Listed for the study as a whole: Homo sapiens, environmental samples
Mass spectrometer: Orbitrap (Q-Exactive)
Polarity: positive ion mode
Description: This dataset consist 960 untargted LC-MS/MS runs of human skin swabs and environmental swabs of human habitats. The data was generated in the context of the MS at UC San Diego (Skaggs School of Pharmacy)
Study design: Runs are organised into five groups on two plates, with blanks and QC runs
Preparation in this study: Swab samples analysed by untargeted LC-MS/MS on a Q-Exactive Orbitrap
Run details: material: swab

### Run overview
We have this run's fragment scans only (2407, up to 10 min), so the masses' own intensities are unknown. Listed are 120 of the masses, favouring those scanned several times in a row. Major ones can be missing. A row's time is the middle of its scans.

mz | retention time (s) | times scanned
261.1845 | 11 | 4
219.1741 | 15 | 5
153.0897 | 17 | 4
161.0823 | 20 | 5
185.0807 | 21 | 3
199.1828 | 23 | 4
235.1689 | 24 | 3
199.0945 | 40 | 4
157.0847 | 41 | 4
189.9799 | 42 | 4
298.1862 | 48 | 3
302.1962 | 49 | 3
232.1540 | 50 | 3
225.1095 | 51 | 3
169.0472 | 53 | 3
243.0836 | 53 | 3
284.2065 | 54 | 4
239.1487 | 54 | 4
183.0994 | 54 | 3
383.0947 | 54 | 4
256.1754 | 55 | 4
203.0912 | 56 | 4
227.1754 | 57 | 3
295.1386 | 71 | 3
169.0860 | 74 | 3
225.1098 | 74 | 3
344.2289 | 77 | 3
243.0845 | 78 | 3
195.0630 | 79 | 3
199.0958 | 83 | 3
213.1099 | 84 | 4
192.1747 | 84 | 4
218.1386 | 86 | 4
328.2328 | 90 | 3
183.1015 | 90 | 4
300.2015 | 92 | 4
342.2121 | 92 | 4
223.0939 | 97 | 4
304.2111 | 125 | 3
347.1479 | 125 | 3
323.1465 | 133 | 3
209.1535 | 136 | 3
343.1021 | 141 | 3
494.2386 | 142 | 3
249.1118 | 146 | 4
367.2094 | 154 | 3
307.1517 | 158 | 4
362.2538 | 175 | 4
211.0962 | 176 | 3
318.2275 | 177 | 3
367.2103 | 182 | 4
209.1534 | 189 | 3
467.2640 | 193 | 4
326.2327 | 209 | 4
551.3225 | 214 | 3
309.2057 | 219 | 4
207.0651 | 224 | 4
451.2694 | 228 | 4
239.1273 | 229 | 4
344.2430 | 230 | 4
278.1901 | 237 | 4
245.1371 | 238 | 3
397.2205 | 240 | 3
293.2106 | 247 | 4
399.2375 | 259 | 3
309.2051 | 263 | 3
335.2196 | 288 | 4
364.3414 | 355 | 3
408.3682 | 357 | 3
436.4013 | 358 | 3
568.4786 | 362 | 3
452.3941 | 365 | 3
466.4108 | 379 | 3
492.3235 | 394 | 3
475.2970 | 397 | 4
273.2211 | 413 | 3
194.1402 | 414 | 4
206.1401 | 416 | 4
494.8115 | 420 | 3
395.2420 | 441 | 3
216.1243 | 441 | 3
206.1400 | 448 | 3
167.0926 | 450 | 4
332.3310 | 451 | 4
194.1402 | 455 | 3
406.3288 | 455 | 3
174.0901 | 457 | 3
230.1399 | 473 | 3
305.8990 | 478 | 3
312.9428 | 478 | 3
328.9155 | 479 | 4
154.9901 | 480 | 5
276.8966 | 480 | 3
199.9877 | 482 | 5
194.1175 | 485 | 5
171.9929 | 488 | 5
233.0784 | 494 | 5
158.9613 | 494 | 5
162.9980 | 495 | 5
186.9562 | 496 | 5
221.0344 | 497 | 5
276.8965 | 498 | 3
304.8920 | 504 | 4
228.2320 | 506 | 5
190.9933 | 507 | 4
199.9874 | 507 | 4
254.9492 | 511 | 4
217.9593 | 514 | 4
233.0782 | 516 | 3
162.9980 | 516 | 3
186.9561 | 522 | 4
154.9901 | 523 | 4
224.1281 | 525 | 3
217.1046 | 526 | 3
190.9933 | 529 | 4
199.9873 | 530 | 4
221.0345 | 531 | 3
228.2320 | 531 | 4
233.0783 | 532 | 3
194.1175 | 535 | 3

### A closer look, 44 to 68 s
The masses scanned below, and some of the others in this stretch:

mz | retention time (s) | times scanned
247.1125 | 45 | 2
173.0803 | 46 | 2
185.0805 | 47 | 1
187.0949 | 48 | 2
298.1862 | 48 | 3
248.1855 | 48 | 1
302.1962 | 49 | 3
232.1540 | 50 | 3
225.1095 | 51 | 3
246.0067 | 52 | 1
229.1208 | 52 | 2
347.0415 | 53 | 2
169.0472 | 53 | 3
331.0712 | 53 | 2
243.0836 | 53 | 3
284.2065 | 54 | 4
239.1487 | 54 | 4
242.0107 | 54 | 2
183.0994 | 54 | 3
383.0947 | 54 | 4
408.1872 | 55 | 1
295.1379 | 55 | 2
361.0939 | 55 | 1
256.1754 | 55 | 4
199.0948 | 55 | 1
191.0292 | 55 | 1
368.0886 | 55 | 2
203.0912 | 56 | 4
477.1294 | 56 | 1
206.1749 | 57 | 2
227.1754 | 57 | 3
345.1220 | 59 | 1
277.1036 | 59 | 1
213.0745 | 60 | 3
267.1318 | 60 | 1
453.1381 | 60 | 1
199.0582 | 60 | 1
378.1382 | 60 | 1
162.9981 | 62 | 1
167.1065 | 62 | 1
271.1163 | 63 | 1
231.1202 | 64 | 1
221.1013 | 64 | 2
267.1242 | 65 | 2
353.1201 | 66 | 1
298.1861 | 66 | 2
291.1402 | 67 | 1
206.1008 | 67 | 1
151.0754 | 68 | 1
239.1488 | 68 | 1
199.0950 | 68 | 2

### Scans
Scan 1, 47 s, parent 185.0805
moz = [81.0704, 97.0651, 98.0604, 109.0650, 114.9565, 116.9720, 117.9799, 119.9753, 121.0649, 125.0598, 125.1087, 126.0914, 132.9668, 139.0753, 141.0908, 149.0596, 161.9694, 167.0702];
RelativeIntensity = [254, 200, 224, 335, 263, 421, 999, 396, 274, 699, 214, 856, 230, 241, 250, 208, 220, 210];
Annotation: Mass differences fit CO2 to 141.0908, CH2O2 to 139.0753, C2H4O2 to 125.0598, CH2O2 + H2O to 121.0649. C9H13O4+; most likely C9H12O4 as [M+H]+. No structure assigned. Much of the strong signal is not assigned to this ion.

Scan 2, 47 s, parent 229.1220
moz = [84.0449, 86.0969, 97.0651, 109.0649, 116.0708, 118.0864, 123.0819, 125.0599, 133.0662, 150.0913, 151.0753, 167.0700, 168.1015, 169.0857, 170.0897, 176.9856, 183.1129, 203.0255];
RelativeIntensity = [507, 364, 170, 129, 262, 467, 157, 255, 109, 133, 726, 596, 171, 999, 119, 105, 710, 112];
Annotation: Mass differences fit C6H6 to 151.0753. Low-mass fragments fit 125.0599 C7H9O2+, 109.0649 C7H9O+, 97.0651 C6H9O+, 86.0969 C5H12N+. Often a marker: 86.0969 (leucine or isoleucine immonium); isomers are possible.

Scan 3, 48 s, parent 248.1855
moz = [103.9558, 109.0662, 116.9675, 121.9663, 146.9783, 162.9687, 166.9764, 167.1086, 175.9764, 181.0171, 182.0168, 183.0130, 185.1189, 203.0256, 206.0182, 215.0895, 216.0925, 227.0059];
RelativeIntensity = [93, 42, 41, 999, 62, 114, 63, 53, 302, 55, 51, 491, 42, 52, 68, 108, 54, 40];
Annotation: Best ion formula, uncertain: C12H26NO4+. A better scan would help confirm this. Much of the strong signal is not assigned to this ion.

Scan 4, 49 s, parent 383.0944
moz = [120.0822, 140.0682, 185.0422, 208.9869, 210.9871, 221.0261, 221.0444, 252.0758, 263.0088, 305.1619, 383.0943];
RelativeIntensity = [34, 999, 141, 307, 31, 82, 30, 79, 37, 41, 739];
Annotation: Composition C15H20NaO10+; not identified further. Much of the strong signal is not assigned to this ion.

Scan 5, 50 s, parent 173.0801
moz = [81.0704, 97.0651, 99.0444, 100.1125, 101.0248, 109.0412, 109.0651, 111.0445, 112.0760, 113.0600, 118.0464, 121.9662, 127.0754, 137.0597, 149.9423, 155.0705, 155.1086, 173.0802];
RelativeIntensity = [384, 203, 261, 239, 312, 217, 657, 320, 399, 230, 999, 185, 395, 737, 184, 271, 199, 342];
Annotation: Mass differences fit H2O to 155.0705, 2 H2O to 137.0597, CH2O2 to 127.0754, CH2O2 + H2O to 109.0651. Best ion formula, uncertain: C8H13O4+.

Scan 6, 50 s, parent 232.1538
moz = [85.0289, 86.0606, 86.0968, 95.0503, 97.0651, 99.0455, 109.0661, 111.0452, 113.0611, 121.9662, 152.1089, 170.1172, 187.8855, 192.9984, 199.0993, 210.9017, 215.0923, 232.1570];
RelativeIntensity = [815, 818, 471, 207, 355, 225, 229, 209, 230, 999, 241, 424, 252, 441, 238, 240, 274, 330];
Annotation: Mass differences fit C6H10O4 to 86.0968. Best ion formula, uncertain: C11H22NO4+.

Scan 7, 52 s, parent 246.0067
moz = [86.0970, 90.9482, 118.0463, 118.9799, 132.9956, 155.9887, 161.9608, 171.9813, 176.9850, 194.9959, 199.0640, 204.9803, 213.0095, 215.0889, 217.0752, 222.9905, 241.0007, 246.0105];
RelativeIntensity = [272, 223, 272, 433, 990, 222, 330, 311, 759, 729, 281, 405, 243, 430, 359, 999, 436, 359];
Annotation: Unknown.

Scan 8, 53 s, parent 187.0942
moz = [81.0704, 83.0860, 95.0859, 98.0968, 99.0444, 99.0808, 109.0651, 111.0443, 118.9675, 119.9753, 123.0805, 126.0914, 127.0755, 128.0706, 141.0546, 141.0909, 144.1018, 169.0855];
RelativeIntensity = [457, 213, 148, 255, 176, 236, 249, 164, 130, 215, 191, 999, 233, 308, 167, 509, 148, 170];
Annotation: C9H15O4+; most likely C9H14O4 as [M+H]+. No structure assigned.

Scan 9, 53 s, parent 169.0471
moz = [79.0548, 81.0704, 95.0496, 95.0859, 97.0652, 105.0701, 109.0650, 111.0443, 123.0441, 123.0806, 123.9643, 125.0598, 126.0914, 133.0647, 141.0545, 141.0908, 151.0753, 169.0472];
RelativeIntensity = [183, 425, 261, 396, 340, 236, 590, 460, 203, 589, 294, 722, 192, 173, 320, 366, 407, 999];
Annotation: Best ion formula, uncertain: C6H10NaO4+. A better scan would help confirm this. Much of the strong signal is not assigned to this ion.

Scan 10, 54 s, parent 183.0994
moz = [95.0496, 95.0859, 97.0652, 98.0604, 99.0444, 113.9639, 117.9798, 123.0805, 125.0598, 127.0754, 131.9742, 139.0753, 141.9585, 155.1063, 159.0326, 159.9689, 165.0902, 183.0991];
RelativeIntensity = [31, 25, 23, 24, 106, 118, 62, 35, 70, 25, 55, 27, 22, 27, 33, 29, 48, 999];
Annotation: Mass differences fit H2O to 165.0902. Low-mass fragments fit 127.0754 C7H11O2+, 125.0598 C7H9O2+.

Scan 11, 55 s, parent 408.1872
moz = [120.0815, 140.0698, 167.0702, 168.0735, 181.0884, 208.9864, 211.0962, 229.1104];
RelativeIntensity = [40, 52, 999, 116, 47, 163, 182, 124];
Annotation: Tentatively COc1cc(CC(O)CO)cc(OC)c1OC1OC(CO)C(O)C(O)C1O or a related isomer (C17H26O10, [M+NH4]+).

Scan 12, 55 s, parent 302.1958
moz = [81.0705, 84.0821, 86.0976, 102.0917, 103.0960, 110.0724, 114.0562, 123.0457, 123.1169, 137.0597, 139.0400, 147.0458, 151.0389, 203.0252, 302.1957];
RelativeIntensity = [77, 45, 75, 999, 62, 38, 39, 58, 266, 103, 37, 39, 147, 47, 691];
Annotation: Tentatively CC1(C)CC(OC(=O)CCC(=O)O)CC(C)(C)N1CCO (C15H27NO5, [M+H]+).
Candidates for C15H27NO5 [M+H]+, with the chance of each: CC1(C)CC(OC(=O)CCC(=O)O)CC(C)(C)N1CCO, p=0.70 | not listed, p=0.30

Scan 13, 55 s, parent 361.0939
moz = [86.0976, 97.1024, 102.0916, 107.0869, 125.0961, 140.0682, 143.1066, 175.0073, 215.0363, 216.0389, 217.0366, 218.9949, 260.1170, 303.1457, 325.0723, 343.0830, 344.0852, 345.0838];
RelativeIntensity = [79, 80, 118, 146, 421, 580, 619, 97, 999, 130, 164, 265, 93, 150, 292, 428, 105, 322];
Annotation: Mass differences fit C6H10O4 to 215.0363. Low-mass fragments fit 102.0916 C5H12NO+.

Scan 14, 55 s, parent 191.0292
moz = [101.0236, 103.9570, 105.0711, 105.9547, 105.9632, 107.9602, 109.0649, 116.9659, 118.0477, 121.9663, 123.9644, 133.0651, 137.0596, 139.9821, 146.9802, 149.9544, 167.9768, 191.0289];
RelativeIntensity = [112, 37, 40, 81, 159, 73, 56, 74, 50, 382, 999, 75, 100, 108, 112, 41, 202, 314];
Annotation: Unassigned.

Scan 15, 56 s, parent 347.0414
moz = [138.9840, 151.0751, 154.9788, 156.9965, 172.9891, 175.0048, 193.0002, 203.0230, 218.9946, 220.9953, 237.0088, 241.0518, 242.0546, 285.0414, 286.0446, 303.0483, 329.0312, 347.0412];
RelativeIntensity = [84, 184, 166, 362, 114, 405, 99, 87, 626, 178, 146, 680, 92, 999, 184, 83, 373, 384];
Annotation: Reads as metal adduct ion.

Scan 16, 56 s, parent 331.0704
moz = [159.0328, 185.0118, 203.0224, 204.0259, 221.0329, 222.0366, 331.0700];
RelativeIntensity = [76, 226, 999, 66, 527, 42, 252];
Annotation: Candidate ion formulas, none certain: C11H15N4O6S+ 0.37.

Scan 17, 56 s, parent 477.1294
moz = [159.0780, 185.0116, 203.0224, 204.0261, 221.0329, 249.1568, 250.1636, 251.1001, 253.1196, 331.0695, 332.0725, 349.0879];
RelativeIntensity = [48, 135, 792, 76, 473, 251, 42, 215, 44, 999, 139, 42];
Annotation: Reads as metal adduct ion. A better scan would help confirm this.

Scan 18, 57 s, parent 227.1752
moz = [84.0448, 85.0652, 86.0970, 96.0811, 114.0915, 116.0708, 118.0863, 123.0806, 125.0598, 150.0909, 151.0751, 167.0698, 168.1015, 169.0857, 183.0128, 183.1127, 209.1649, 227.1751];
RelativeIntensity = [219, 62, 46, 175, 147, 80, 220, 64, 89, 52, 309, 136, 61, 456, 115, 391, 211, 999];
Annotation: Mass differences fit H2O to 209.1649, C3H9N to 168.1015. Composition C12H23N2O2+; not identified further. A better scan would help confirm this.

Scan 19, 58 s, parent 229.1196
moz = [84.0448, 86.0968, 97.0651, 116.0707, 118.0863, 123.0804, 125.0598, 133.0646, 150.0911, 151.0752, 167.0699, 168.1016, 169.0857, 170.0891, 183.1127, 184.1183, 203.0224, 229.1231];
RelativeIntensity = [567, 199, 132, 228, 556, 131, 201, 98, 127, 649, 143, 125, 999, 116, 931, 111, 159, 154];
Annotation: Low-mass fragments fit 125.0598 C7H9O2+, 118.0863 C5H12NO2+, 116.0707 C5H10NO2+, 86.0968 C5H12N+, 84.0448 C4H6NO+. Often a marker: 86.0968 (leucine or isoleucine immonium), 84.0448 (glutamate or glutamine fragment); isomers are possible.

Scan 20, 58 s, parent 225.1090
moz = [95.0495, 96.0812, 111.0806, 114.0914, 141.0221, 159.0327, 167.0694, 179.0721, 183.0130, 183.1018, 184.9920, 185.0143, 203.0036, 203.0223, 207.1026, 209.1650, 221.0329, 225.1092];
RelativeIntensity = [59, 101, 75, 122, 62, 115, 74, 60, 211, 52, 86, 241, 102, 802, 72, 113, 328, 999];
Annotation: C10H18NaO4+; most likely C10H18O4 as [M+Na]+. No structure assigned. Much of the strong signal is not assigned to this ion.

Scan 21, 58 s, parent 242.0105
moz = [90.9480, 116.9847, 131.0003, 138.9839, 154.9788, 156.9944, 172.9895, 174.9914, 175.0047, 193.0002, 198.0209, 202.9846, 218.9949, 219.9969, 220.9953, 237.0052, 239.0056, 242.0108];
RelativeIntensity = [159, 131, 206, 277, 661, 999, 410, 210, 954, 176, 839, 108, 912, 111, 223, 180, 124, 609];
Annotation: Likely iron adduct ion: FeC8H12NO4+.

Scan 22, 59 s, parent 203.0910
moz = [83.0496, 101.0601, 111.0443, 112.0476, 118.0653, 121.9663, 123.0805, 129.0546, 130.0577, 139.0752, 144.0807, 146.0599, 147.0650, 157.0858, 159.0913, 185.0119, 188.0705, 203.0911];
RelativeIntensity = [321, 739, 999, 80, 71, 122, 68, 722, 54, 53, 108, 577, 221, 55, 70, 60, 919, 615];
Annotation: Best ion formula, uncertain: C9H15O5+.

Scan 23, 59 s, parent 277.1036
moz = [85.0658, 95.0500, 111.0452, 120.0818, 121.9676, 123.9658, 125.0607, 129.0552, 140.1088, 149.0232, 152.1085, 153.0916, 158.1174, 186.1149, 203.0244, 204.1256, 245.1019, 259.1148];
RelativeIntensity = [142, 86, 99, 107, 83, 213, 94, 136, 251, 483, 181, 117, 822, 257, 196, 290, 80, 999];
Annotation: Low-mass fragments fit 153.0916 C9H13O2+, 129.0552 C6H9O3+, 95.0500 C6H7O+.

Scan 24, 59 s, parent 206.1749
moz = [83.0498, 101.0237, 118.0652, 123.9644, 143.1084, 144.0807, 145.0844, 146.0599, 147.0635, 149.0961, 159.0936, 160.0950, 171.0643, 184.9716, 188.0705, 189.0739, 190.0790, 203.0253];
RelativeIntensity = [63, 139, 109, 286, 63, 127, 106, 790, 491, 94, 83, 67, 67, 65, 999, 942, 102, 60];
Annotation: Best ion formula, uncertain: C10H24NO3+. A better scan would help confirm this. Much of the strong signal is not assigned to this ion.

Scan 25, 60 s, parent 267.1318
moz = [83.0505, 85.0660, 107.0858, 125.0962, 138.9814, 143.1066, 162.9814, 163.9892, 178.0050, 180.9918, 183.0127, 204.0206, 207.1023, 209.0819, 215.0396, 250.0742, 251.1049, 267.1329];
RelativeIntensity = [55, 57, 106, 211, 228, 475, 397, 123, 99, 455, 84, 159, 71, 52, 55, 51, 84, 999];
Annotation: Best ion formula, uncertain: C11H20N2NaO4+. Another ion of the same compound would help confirm this.

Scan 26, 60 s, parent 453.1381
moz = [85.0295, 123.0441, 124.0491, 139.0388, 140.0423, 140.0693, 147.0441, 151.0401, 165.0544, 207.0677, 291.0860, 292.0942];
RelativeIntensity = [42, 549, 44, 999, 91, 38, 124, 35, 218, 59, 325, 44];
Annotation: Mass differences fit C6H10O5 to 291.0860. Tentatively Catechin 7-O-glucopyranoside, OCC1OC(Oc2cc(O)c3c(c2)OC(c2ccc(O)c(O)c2)C(O)C3)C(O)C(O)C1O or a related isomer (C21H24O11, [M+H]+). Class: Flavonoids.

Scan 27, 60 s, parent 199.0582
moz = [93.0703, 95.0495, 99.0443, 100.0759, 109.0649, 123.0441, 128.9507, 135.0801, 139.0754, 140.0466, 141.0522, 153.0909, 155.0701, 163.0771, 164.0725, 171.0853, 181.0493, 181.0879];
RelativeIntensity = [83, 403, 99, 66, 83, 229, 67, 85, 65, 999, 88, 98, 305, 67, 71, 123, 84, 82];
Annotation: Mass differences fit CO2 to 155.0701. Low-mass fragments fit 123.0441 C7H7O2+, 99.0443 C5H7O2+.

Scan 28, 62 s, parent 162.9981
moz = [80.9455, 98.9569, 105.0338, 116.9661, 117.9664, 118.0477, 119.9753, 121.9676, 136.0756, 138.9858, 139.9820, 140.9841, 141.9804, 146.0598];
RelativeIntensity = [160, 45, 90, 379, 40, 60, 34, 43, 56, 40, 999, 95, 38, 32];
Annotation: Reads as inorganic or metal-containing ion.

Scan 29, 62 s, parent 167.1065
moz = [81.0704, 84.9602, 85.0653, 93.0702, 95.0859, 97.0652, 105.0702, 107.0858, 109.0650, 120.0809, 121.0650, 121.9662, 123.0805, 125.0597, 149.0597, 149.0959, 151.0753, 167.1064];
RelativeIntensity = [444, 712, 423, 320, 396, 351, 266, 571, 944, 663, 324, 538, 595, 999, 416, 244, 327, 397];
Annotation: Mass differences fit H2O to 149.0959, C3H6 to 125.0597, C2H6O to 121.0650, C2H4O2 to 107.0858. Low-mass fragments fit 125.0597 C7H9O2+, 120.0809 C8H10N+, 109.0650 C7H9O+, 107.0858 C8H11+, 81.0704 C6H9+. Often a marker: 120.0809 (phenylalanine immonium); isomers are possible.

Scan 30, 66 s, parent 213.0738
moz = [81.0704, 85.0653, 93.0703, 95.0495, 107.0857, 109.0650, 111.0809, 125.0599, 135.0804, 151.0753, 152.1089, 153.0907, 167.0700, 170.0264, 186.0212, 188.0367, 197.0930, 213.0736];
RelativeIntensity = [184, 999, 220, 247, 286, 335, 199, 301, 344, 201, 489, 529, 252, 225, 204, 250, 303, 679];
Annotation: Best ion formula, uncertain: C8H14NaO5+. The call may need more than this one scan.

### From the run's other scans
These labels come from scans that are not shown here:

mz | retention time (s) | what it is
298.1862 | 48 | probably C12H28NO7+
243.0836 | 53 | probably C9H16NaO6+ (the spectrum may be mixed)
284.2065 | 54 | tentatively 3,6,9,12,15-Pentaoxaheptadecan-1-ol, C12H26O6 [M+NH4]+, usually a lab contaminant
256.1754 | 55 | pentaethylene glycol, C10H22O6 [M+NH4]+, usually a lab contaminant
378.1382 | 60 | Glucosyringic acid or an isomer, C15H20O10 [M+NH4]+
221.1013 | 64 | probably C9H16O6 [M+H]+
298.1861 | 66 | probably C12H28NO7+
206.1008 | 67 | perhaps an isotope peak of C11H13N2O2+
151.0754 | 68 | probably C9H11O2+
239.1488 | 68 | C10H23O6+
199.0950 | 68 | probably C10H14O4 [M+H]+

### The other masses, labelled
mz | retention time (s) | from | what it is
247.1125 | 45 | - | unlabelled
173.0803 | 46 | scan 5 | tentatively C8H13O4+
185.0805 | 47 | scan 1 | probably C9H12O4 [M+H]+ (the spectrum may be mixed)
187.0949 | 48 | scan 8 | probably C9H14O4 [M+H]+
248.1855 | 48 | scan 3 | tentatively C12H26NO4+ (the spectrum may be mixed)
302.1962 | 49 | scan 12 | tentatively CC1(C)CC(OC(=O)CCC(=O)O)CC(C)(C)N1CCO, C15H27NO5 [M+H]+, usually a lab contaminant
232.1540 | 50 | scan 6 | tentatively C11H22NO4+
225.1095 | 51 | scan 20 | probably C10H18O4 [M+Na]+ (the spectrum may be mixed)
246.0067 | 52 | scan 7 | unlabelled
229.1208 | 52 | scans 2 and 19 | unlabelled
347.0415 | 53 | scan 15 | probably a metal adduct ion
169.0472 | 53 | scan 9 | tentatively C6H10NaO4+ (the spectrum may be mixed)
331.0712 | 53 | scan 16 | unlabelled
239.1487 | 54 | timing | probably [M+H]+ of the molecule that gives 256.1754 (pentaethylene glycol), usually a lab contaminant
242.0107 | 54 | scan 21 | probably an iron adduct ion
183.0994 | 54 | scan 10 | unlabelled
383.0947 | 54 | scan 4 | probably C15H20NaO10+ (the spectrum may be mixed)
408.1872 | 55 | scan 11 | tentatively COc1cc(CC(O)CO)cc(OC)c1OC1OC(CO)C(O)C(O)C1O or an isomer, C17H26O10 [M+NH4]+
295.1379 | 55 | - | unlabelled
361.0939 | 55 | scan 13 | unlabelled
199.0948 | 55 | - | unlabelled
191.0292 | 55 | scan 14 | unlabelled
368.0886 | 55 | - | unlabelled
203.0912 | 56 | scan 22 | tentatively C9H15O5+
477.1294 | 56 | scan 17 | probably a metal adduct ion
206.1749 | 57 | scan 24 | tentatively C10H24NO3+ (the spectrum may be mixed)
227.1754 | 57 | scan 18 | probably C12H23N2O2+
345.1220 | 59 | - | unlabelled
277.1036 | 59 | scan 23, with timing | probably [M+K]+ of the molecule that gives 256.1754 (pentaethylene glycol), usually a lab contaminant
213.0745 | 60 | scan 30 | tentatively C8H14NaO5+
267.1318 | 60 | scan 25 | tentatively C11H20N2NaO4+
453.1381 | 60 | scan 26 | tentatively Catechin 7-O-glucopyranoside or an isomer, C21H24O11 [M+H]+
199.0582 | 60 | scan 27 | unlabelled
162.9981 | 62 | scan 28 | probably an inorganic or metal-containing ion
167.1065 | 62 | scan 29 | unlabelled
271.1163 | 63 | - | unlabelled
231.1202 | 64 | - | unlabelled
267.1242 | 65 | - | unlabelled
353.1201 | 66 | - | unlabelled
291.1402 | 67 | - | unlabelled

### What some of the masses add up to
- At 55 s, 3 masses probably come from one molecule, pentaethylene glycol (C10H22O6), usually a lab contaminant: 256.1754 [M+NH4]+, 239.1487 [M+H]+ and 277.1036 [M+K]+.